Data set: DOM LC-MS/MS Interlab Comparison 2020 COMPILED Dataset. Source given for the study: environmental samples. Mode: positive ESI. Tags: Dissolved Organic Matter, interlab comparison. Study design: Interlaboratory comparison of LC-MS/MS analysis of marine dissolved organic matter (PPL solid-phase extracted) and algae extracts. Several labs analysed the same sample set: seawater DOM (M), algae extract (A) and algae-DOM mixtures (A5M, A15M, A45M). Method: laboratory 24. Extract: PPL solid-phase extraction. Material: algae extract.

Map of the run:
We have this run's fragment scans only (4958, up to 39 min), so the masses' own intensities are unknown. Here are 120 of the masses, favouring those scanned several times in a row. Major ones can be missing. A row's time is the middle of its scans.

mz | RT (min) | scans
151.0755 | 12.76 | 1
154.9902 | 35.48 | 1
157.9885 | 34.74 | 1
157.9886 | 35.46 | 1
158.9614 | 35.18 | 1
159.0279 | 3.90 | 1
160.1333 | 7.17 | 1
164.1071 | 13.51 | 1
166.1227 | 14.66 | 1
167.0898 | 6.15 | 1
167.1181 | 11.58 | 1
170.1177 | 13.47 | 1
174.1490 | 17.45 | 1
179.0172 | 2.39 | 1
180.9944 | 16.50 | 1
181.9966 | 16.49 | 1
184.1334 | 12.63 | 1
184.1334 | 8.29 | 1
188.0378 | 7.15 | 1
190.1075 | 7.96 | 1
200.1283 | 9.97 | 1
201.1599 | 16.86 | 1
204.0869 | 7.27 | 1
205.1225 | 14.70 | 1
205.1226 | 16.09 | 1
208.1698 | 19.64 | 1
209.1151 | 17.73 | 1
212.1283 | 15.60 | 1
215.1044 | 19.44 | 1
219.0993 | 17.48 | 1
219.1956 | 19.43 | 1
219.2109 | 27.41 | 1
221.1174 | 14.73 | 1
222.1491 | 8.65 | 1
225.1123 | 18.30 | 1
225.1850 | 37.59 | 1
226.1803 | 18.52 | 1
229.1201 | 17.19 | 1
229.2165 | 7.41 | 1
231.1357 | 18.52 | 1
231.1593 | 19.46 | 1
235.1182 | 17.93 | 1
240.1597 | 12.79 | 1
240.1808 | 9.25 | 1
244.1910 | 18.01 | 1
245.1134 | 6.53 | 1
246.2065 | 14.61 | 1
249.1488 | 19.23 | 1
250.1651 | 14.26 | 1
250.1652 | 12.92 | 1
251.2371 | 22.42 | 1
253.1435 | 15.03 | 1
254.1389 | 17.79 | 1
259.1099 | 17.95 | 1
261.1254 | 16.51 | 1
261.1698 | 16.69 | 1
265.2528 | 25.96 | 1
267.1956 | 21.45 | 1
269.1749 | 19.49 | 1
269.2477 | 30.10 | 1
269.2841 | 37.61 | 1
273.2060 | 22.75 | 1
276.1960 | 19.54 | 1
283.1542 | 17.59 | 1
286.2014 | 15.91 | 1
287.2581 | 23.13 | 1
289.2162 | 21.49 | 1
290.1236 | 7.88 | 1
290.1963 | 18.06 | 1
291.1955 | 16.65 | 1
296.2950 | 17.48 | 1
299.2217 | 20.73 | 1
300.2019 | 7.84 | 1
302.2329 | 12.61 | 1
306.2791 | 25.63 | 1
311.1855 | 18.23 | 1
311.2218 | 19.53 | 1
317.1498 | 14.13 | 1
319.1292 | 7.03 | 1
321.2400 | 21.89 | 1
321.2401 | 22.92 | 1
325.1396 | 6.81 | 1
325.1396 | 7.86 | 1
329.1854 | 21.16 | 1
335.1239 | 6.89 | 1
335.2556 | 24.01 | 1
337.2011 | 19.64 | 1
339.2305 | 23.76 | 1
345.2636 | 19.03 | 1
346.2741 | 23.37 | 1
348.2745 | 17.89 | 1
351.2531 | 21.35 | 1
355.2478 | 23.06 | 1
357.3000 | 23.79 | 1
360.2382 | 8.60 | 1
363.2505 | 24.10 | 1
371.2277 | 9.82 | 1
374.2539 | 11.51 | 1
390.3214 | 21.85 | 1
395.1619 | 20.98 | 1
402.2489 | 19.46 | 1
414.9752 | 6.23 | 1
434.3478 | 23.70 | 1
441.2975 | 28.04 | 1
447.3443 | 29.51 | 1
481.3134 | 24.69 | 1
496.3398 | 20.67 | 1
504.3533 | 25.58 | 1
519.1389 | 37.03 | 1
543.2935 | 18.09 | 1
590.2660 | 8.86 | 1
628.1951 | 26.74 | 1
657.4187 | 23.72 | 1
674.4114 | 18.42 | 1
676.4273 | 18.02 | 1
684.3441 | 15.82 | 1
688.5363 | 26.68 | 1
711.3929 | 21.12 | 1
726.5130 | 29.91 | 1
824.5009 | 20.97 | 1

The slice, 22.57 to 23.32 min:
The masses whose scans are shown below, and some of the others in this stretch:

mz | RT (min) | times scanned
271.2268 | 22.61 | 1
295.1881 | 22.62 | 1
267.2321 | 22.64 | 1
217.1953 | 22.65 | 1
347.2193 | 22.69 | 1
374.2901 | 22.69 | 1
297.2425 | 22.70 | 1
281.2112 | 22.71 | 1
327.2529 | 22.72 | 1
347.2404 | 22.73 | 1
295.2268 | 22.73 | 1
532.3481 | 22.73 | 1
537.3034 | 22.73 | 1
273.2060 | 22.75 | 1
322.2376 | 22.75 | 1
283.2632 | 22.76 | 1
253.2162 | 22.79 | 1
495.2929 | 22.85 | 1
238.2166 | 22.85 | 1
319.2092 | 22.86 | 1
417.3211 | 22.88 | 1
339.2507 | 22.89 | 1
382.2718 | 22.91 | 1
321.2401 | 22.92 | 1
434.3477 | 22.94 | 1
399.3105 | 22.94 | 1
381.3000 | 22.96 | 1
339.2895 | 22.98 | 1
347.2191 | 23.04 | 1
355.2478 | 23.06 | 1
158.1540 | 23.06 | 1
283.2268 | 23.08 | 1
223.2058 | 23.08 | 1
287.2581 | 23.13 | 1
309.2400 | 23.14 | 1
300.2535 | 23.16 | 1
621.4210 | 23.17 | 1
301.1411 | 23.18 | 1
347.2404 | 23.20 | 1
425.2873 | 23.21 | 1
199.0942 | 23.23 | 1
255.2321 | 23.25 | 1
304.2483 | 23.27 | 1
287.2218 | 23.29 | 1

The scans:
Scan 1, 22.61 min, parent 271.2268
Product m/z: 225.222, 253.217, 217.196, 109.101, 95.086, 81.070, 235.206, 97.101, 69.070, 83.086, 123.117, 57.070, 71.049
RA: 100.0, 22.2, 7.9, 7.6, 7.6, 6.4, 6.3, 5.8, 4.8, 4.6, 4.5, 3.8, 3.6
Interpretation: Ion formula C16H31O3+; adduct and structure open.
Annotated peaks:
69.070 C5H9+
81.070 C6H9+
83.086 C6H11+
95.086 C7H11+
97.101 C7H13+
109.101 C8H13+
123.117 C9H15+
217.196 C16H25+ loss of 3 H2O
225.222 C15H29O+ loss of CH2O2
235.206 C16H27O+ loss of 2 H2O
253.217 C16H29O2+ loss of H2O

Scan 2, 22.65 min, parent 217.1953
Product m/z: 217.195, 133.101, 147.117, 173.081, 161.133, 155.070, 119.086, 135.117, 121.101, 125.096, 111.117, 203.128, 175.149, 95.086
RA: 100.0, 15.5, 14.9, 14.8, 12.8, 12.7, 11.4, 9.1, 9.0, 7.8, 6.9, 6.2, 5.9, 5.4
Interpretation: Ion formula C16H25+; adduct and structure open. Possibly formed in the source.
Annotated peaks:
95.086 C7H11+
111.117 C8H15+
119.086 C9H11+ loss of C7H14
133.101 C10H13+ loss of C6H12
135.117 C10H15+ loss of C6H10
147.117 C11H15+ loss of C5H10
161.133 C12H17+ loss of C4H8
175.149 C13H19+ loss of C3H6
217.195 C16H25+ (precursor)

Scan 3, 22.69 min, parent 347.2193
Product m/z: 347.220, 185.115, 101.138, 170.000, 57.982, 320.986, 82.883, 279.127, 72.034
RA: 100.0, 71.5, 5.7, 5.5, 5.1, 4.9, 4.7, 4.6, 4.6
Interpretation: Tentative composition C19H32NaO4+. This ion alone may not settle the call.
Annotated peaks:
185.115 C8H18NaO3+
347.220 C19H32NaO4+ (precursor)

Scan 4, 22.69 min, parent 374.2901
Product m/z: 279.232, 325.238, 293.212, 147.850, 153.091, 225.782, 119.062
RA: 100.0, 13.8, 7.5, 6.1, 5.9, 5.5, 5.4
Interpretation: Tentative composition C20H40NO5+.
Annotated peaks:
153.091 C9H13O2+
279.232 C18H31O2+
293.212 C18H29O3+
325.238 C19H33O4+

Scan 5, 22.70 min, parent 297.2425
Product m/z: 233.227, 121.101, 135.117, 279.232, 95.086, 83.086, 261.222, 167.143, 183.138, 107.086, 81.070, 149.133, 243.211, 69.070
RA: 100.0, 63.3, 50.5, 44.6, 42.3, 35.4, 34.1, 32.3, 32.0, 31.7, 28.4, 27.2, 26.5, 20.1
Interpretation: Ion formula C18H33O3+; adduct and structure open.
Annotated peaks:
69.070 C5H9+
81.070 C6H9+
83.086 C6H11+
95.086 C7H11+
107.086 C8H11+
135.117 C10H15+
149.133 C11H17+
167.143 C11H19O+
183.138 C11H19O2+
233.227 C17H29+ loss of CH2O2 + H2O
243.211 C18H27+ loss of 3 H2O
261.222 C18H29O+ loss of 2 H2O
279.232 C18H31O2+ loss of H2O

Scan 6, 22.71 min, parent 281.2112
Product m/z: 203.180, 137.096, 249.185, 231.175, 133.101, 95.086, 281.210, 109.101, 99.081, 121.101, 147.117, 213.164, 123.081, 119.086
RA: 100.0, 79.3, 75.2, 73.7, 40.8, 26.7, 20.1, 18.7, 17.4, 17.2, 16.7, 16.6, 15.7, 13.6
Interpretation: Ion formula C17H29O3+; adduct and structure open.
Annotated peaks:
95.086 C7H11+
99.081 C6H11O+
109.101 C8H13+
119.086 C9H11+
123.081 C8H11O+
133.101 C10H13+
137.096 C9H13O+
147.117 C11H15+
203.180 C15H23+ loss of C2H6O3
213.164 C16H21+
231.175 C16H23O+
249.185 C16H25O2+ loss of CH4O
281.210 C17H29O3+ (precursor)

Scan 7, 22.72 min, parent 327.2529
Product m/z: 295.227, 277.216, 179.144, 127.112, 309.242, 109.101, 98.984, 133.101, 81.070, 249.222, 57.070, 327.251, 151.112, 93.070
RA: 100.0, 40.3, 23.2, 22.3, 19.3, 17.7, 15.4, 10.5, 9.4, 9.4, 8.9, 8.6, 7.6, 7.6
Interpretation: Ion formula C19H35O4+; adduct and structure open. This ion alone may not settle the call.
Annotated peaks:
57.070 C4H9+
81.070 C6H9+
93.070 C7H9+
109.101 C8H13+
127.112 C8H15O+
133.101 C10H13+
151.112 C10H15O+
179.144 C12H19O+
249.222 C17H29O+ loss of C2H6O3
277.216 C18H29O2+
295.227 C18H31O3+ loss of CH4O
309.242 C19H33O3+ loss of H2O
327.251 C19H35O4+ (precursor)

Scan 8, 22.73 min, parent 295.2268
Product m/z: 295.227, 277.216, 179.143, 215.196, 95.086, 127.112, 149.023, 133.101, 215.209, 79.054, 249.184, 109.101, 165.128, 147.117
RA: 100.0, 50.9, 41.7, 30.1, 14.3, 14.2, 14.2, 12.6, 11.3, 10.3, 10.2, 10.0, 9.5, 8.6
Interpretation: C18H31O3+; most likely C18H30O3 as [M+H]+. No structure assigned.
Annotated peaks:
79.054 C6H7+
95.086 C7H11+
109.101 C8H13+
127.112 C8H15O+
133.101 C10H13+
147.117 C11H15+
165.128 C11H17O+
179.143 C12H19O+
277.216 C18H29O2+ loss of H2O
295.227 C18H31O3+ (precursor)

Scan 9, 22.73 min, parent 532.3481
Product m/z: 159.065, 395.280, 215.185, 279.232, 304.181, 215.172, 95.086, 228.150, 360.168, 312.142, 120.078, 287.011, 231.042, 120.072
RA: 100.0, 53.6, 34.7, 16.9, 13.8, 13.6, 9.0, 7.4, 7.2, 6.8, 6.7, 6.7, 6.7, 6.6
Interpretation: C27H50NO9+; most likely C27H46O9 as [M+NH4]+. No structure assigned. This scan alone may not settle the call.
Annotated peaks:
95.086 C7H11+
159.065 C7H11O4+
279.232 C18H31O2+
395.280 C23H39O5+

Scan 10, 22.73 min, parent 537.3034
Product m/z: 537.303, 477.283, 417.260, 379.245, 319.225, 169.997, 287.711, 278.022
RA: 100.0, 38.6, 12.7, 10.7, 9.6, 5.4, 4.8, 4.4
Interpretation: Elutes with scan 9, and together they fit one molecule, C27H46O9, as [M+NH4]+ there and [M+Na]+ here. That would make the ion C27H46NaO9+.
Annotated peaks:
319.225 C18H32NaO3+
477.283 C25H42NaO7+ loss of C2H4O2
537.303 C27H46NaO9+ (precursor)

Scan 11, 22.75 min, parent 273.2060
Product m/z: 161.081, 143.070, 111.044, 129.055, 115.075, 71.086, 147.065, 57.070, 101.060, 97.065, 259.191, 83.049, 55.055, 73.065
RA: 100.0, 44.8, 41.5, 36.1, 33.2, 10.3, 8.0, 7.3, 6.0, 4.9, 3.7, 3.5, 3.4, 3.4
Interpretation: C15H29O4+; most likely C15H28O4 as [M+H]+. No structure assigned.
Annotated peaks:
57.070 C4H9+
71.086 C5H11+
97.065 C6H9O+
101.060 C5H9O2+
111.044 C6H7O2+
115.075 C6H11O2+
129.055 C6H9O3+
143.070 C7H11O3+
147.065 C6H11O4+
161.081 C7H13O4+

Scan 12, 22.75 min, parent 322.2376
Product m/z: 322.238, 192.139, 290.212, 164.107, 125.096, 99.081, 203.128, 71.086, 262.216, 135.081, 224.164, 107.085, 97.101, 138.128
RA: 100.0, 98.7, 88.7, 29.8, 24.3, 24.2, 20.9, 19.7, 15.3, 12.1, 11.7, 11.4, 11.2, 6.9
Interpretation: C19H32NO3+; most likely C19H31NO3 as [M+H]+. No structure assigned. Likely class: Organooxygen compounds.
Annotated peaks:
71.086 C5H11+
97.101 C7H13+
99.081 C6H11O+
107.085 C8H11+
125.096 C8H13O+
135.081 C9H11O+
138.128 C9H16N+
164.107 C10H14NO+
192.139 C12H18NO+
224.164 C13H22NO2+ loss of C6H10O
262.216 C17H28NO+ loss of C2H4O2
290.212 C18H28NO2+ loss of CH4O
322.238 C19H32NO3+ (precursor)

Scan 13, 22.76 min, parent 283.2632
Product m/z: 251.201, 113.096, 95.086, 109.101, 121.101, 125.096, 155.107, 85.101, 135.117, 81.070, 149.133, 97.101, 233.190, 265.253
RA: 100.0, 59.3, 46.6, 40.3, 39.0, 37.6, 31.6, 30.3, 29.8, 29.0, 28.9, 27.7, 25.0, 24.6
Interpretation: C18H35O2+; most likely C18H34O2 as [M+H]+. No structure assigned.
Annotated peaks:
81.070 C6H9+
85.101 C6H13+
95.086 C7H11+
97.101 C7H13+
109.101 C8H13+
113.096 C7H13O+
125.096 C8H13O+
135.117 C10H15+
149.133 C11H17+
155.107 C9H15O2+
265.253 C18H33O+ loss of H2O

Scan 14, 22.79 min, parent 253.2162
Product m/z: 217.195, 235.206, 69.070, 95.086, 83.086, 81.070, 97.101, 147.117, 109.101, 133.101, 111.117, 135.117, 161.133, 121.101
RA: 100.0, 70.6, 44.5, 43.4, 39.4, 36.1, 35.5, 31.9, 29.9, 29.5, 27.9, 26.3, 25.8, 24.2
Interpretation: Tentatively the lipid FA 16:1;O (C16H30O3, [M+H-H2O]+).
Annotated peaks:
69.070 C5H9+
81.070 C6H9+
83.086 C6H11+
95.086 C7H11+
97.101 C7H13+
109.101 C8H13+
111.117 C8H15+
133.101 C10H13+
135.117 C10H15+
217.195 C16H25+ loss of 2 H2O
235.206 C16H27O+ loss of H2O

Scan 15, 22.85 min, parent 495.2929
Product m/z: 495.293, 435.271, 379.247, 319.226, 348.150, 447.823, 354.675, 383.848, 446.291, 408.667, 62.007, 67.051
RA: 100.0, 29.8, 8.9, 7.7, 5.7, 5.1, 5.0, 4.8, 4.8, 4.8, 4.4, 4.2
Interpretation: Tentative composition C25H44NaO8+.
Annotated peaks:
319.226 C18H32NaO3+
379.247 C20H36NaO5+
435.271 C23H40NaO6+ loss of C2H4O2
495.293 C25H44NaO8+ (precursor)

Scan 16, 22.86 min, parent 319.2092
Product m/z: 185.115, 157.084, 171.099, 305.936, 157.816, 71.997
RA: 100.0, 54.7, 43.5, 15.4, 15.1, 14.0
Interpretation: No confident formula. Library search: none.

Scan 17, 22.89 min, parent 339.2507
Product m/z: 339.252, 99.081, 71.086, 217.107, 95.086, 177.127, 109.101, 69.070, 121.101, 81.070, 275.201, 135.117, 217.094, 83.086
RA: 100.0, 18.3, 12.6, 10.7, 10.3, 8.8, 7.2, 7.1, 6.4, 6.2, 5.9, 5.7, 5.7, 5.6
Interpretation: Fragments with one fitting formula: 135.117 C10H15+, 109.101 C8H13+, 99.081 C6H11O+, 95.086 C7H11+, 83.086 C6H11+, 81.070 C6H9+, 71.086 C5H11+, 69.070 C5H9+. No confident formula. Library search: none.

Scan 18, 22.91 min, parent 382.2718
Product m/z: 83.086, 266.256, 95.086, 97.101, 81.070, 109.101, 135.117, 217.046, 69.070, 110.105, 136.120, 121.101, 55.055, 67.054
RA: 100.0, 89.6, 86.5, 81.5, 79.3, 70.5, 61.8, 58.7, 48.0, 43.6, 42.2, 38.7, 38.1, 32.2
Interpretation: Tentative composition C18H41NO5P+.
Annotated peaks:
55.055 C4H7+
67.054 C5H7+
69.070 C5H9+
81.070 C6H9+
83.086 C6H11+
95.086 C7H11+
97.101 C7H13+
109.101 C8H13+
135.117 C10H15+

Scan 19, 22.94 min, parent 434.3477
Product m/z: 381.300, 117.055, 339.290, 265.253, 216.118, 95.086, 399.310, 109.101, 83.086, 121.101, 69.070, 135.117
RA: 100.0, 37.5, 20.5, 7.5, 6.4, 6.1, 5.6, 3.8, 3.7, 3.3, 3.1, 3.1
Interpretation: Tentative composition C23H48NO6+.
Annotated peaks:
95.086 C7H11+
117.055 C5H9O3+
339.290 C21H39O3+
381.300 C23H41O4+ loss of 2 H2O + NH3
399.310 C23H43O5+ loss of H2O + NH3

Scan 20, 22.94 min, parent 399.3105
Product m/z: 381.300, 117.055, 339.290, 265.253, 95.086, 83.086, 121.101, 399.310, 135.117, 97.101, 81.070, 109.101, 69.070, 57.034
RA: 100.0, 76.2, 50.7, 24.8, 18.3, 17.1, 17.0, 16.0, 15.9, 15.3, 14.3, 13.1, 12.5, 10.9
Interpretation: Tentative composition C23H43O5+.
Annotated peaks:
57.034 C3H5O+
69.070 C5H9+
81.070 C6H9+
83.086 C6H11+
95.086 C7H11+
97.101 C7H13+
109.101 C8H13+
117.055 C5H9O3+
135.117 C10H15+
265.253 C18H33O+
339.290 C21H39O3+ loss of C2H4O2
381.300 C23H41O4+ loss of H2O
399.310 C23H43O5+ (precursor)

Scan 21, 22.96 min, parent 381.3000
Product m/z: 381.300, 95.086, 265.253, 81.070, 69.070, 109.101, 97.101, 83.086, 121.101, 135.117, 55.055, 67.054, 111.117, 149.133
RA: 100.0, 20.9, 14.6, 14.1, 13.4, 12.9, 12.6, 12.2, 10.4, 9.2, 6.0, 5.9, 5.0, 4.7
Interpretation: Ion formula C23H41O4+; adduct and structure open. Likely class: Glycerolipids.
Annotated peaks:
55.055 C4H7+
67.054 C5H7+
69.070 C5H9+
81.070 C6H9+
83.086 C6H11+
95.086 C7H11+
97.101 C7H13+
109.101 C8H13+
111.117 C8H15+
135.117 C10H15+
149.133 C11H17+
265.253 C18H33O+
381.300 C23H41O4+ (precursor)

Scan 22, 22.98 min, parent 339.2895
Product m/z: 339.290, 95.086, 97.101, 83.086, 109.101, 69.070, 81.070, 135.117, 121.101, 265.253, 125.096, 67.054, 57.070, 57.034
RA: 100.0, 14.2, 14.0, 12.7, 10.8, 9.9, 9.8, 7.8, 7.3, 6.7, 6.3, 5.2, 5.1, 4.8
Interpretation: Ion formula C21H39O3+; adduct and structure open. Likely class: Glycerolipids.
Annotated peaks:
57.034 C3H5O+
57.070 C4H9+
67.054 C5H7+
69.070 C5H9+
81.070 C6H9+
83.086 C6H11+
95.086 C7H11+
97.101 C7H13+
109.101 C8H13+
125.096 C8H13O+
135.117 C10H15+
265.253 C18H33O+ loss of C3H6O2
339.290 C21H39O3+ (precursor)

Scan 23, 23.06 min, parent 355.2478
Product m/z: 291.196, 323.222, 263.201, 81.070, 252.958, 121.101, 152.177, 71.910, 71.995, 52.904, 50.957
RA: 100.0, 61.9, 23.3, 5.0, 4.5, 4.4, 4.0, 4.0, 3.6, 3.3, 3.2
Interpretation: C20H35O5+; most likely C20H34O5 as [M+H]+. No structure assigned.
Annotated peaks:
81.070 C6H9+
263.201 C17H27O2+ loss of C3H8O3
291.196 C18H27O3+
323.222 C19H31O4+ loss of CH4O

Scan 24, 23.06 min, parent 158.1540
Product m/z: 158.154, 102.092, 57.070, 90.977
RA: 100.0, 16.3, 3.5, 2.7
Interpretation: C9H20NO+; most likely C9H19NO as [M+H]+. No structure assigned.
Annotated peaks:
57.070 C4H9+
102.092 C5H12NO+ loss of C4H8
158.154 C9H20NO+ (precursor)

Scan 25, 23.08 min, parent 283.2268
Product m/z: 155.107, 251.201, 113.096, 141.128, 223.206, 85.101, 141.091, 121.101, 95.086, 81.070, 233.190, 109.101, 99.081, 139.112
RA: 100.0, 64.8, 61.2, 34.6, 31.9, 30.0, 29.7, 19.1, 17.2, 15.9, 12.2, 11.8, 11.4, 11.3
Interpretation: Ion formula C17H31O3+; adduct and structure open.
Annotated peaks:
81.070 C6H9+
85.101 C6H13+
95.086 C7H11+
99.081 C6H11O+
109.101 C8H13+
113.096 C7H13O+
139.112 C9H15O+
141.091 C8H13O2+
141.128 C9H17O+
155.107 C9H15O2+
223.206 C15H27O+ loss of C2H4O2
233.190 C16H25O+
251.201 C16H27O2+ loss of CH4O

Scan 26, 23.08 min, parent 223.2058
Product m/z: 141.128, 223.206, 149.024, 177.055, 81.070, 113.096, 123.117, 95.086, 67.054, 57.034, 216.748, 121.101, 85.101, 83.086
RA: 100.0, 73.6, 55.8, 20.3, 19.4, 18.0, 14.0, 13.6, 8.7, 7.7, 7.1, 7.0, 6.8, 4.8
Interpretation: C15H27O+; most likely C15H26O as [M+H]+. No structure assigned.
Annotated peaks:
57.034 C3H5O+
67.054 C5H7+
81.070 C6H9+
83.086 C6H11+
85.101 C6H13+
95.086 C7H11+
113.096 C7H13O+
123.117 C9H15+
141.128 C9H17O+ loss of C6H10
223.206 C15H27O+ (precursor)
Possible structures for C15H26O [M+H]+ (probability):
CCCCCCC(=O)C=CC1CCCCC1 (in silico) 0.07
pentadeca-12,14-dien-7-one, C=CC=CCCCCC(=O)CCCCCC 0.04
none of these 0.89

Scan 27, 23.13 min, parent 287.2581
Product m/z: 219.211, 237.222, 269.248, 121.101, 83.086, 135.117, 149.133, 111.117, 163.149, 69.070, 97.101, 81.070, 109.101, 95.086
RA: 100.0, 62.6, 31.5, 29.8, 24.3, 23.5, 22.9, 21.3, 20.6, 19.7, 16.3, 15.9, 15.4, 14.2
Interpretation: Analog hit: 16-hydroxypalmitic acid | O=C(O)CCCCCCCCCCCCCCCO | [M+H]+ | delta +14.0157 | +CH2. Formula C17H34O3, [M+H]+. Likely change: one more CH2 (methylated form or homolog). Treat the relationship as a lead only.
Annotated peaks:
69.070 C5H9+
81.070 C6H9+
83.086 C6H11+
95.086 C7H11+
97.101 C7H13+
109.101 C8H13+
111.117 C8H15+
135.117 C10H15+
149.133 C11H17+
219.211 C16H27+
237.222 C16H29O+
269.248 C17H33O2+ loss of H2O

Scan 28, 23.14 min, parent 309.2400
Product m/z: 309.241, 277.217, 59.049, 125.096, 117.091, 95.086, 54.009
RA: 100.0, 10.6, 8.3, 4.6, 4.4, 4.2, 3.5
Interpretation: C17H34NaO3+; most likely C17H34O3 as [M+Na]+. No structure assigned. This ion alone may not settle the call.
Annotated peaks:
59.049 C3H7O+
95.086 C7H11+
117.091 C6H13O2+
125.096 C8H13O+
309.241 C17H34NaO3+ (precursor)

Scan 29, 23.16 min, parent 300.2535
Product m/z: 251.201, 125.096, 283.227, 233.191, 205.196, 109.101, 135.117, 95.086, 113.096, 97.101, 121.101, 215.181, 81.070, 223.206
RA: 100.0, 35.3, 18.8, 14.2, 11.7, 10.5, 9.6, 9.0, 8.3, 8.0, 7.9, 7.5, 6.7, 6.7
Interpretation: Ion formula C17H34NO3+; adduct and structure open.
Annotated peaks:
81.070 C6H9+
95.086 C7H11+
97.101 C7H13+
109.101 C8H13+
113.096 C7H13O+
125.096 C8H13O+
135.117 C10H15+
205.196 C15H25+
215.181 C16H23+
223.206 C15H27O+ loss of C2H7NO2
233.191 C16H25O+
251.201 C16H27O2+
283.227 C17H31O3+ loss of NH3

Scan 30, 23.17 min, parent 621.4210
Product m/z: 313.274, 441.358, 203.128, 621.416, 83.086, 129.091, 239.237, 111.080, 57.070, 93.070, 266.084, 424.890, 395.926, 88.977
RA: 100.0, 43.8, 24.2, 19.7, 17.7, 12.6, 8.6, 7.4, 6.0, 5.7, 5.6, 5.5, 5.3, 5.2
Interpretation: Mass differences fit C6H12O6 to 441.358. Candidate ion formulas, none certain: C32H61O11+, score 0.85. The first would be C32H60O11 as [M+H]+. Assuming C32H61O11+: peaks explained: 441.358 C26H49O5+, 313.274 C19H37O3+, 239.237 C16H31O+, 203.128 C10H19O4+, 129.091 C7H13O2+, 111.080 C7H11O+, 93.070 C7H9+, 83.086 C6H11+, 57.070 C4H9+. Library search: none.

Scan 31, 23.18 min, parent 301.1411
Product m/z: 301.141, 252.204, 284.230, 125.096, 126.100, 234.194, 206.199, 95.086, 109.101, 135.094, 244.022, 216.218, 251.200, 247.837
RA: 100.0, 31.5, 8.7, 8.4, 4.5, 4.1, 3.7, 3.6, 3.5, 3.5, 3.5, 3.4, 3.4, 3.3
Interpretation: Ion formula C16H22NaO4+; adduct and structure open. This ion alone may not settle the call.

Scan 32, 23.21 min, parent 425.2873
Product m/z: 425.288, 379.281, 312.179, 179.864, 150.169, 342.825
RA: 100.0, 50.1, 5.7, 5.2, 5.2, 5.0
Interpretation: Tentative composition C22H42NaO6+.
Annotated peaks:
379.281 C21H40NaO4+ loss of CH2O2
425.288 C22H42NaO6+ (precursor)
Possible structures for C22H42O6 [M+Na]+ (probability):
Span 40, CCCCCCCCCCCCCCCC(=O)OCC(O)C1OCC(O)C1O 0.34
none of these 0.66

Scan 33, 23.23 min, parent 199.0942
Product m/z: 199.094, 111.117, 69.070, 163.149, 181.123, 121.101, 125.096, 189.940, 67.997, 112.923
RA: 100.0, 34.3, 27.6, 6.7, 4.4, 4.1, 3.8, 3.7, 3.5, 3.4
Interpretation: Tentative composition C8H16NaO4+.
Annotated peaks:
69.070 C5H9+
125.096 C8H13O+
199.094 C8H16NaO4+ (precursor)

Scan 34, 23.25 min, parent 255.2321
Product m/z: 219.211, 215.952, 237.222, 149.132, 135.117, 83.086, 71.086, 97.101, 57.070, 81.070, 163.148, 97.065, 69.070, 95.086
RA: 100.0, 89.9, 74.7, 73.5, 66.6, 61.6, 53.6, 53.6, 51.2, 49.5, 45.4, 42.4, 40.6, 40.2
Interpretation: Ion formula C16H31O2+; adduct and structure open.
Annotated peaks:
57.070 C4H9+
69.070 C5H9+
71.086 C5H11+
81.070 C6H9+
83.086 C6H11+
95.086 C7H11+
97.065 C6H9O+
97.101 C7H13+
135.117 C10H15+
219.211 C16H27+ loss of 2 H2O
237.222 C16H29O+ loss of H2O

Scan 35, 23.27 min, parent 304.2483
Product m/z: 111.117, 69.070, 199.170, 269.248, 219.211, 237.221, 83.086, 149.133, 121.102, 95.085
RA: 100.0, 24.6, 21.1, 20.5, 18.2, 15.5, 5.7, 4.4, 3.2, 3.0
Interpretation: [M+NH4]+ of C16H30O4; a weak lead is 2,2,4-Trimethyl-1,3-pentadienol diisobutyrate, CC(C)C(=O)OCC(C)(C)C(OC(=O)C(C)C)C(C)C or something close to it.
Annotated peaks:
69.070 C5H9+
83.086 C6H11+
111.117 C8H15+
149.133 C11H17+
199.170 C12H23O2+
Possible structures for C16H30O4 [M+NH4]+ (probability):
2,2,4-Trimethyl-1,3-pentadienol diisobutyrate, CC(C)C(=O)OCC(C)(C)C(OC(=O)C(C)C)C(C)C 0.46
(3-butanoyloxy-2,2,4-trimethylpentyl) butanoate, CCCC(=O)OCC(C)(C)C(OC(=O)CCC)C(C)C 0.10
2,4,4-trimethylpentane-1,3-diyl bis(2-methylpropanoate), CC(C)C(=O)OCC(C)C(OC(=O)C(C)C)C(C)(C)C 0.04
none of these 0.40

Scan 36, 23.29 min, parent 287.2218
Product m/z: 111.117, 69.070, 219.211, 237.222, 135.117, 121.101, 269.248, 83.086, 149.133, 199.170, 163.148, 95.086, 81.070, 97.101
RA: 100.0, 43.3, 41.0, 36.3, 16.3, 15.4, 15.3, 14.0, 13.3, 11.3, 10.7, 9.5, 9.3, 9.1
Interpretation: C16H31O4+; most likely C16H30O4 as [M+H]+. No structure assigned.
Annotated peaks:
69.070 C5H9+
81.070 C6H9+
83.086 C6H11+
95.086 C7H11+
97.101 C7H13+
111.117 C8H15+
135.117 C10H15+
149.133 C11H17+
199.170 C12H23O2+ loss of C4H8O2
Possible structures for C16H30O4 [M+H]+ (probability):
2,2,4-Trimethyl-1,3-pentadienol diisobutyrate, CC(C)C(=O)OCC(C)(C)C(OC(=O)C(C)C)C(C)C 0.16
2,4,4-trimethylpentane-1,3-diyl bis(2-methylpropanoate), CC(C)C(=O)OCC(C)C(OC(=O)C(C)C)C(C)(C)C 0.04
(3-butanoyloxy-2,2,4-trimethylpentyl) butanoate, CCCC(=O)OCC(C)(C)C(OC(=O)CCC)C(C)C 0.04
none of these 0.76

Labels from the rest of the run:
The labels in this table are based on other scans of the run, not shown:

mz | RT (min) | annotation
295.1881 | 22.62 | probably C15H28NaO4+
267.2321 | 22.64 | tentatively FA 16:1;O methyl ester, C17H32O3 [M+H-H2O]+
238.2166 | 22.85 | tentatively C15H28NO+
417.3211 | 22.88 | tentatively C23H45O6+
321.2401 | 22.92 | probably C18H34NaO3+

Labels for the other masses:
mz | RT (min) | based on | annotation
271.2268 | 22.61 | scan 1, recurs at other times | C16H31O3+ (perhaps background, or a peak's tail)
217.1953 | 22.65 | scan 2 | C16H25+
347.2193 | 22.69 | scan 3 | tentatively C19H32NaO4+
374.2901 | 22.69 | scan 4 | tentatively C20H40NO5+
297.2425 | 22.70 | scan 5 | C18H33O3+
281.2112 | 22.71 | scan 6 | C17H29O3+
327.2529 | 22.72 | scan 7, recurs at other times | probably C19H35O4+ (perhaps background, or a peak's tail)
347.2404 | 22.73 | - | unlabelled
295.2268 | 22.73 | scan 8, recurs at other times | probably C18H30O3 [M+H]+ (perhaps background, or a peak's tail)
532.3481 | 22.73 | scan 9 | probably C27H46O9 [M+NH4]+
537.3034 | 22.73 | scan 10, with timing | probably [M+Na]+ of the molecule that gives 532.3481 (C27H46O9)
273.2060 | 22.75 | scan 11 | probably C15H28O4 [M+H]+
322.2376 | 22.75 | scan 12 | probably C19H31NO3 [M+H]+
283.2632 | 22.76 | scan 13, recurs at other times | probably C18H34O2 [M+H]+ (perhaps background, or a peak's tail)
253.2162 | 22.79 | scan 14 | tentatively FA 16:1;O, C16H30O3 [M+H-H2O]+
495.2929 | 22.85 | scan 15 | tentatively C25H44NaO8+
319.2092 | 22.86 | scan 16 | unlabelled
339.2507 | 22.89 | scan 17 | unlabelled
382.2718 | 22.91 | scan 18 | tentatively C18H41NO5P+
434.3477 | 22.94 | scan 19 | tentatively C23H48NO6+
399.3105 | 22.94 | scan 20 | tentatively C23H43O5+
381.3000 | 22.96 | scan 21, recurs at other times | C23H41O4+ (perhaps background, or a peak's tail)
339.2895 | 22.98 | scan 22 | C21H39O3+
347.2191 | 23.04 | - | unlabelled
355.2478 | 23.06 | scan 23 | probably C20H34O5 [M+H]+
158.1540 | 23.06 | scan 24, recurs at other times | probably C9H19NO [M+H]+ (perhaps background, or a peak's tail)
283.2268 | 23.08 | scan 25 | C17H31O3+
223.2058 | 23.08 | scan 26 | probably C15H26O [M+H]+
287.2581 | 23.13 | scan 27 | probably C17H34O3 [M+H]+
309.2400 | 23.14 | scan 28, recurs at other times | probably C17H34O3 [M+Na]+ (perhaps background, or a peak's tail)
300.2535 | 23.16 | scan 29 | C17H34NO3+
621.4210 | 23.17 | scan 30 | unlabelled
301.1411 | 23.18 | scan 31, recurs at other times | probably C16H22NaO4+ (perhaps background, or a peak's tail)
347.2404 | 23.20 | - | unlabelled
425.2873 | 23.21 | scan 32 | tentatively C22H42NaO6+
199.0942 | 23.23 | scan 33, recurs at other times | tentatively C8H16NaO4+ (perhaps background, or a peak's tail)
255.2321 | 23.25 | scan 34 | C16H31O2+
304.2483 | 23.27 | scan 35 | tentatively 2,2,4-Trimethyl-1,3-pentadienol diisobutyrate or an isomer, C16H30O4 [M+NH4]+, usually a lab contaminant
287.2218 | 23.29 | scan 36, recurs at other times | probably C16H30O4 [M+H]+ (perhaps background, or a peak's tail)

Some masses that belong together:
- At 22.73 min, 2 masses probably come from one molecule, C27H46O9: 532.3481 [M+NH4]+ and 537.3034 [M+Na]+.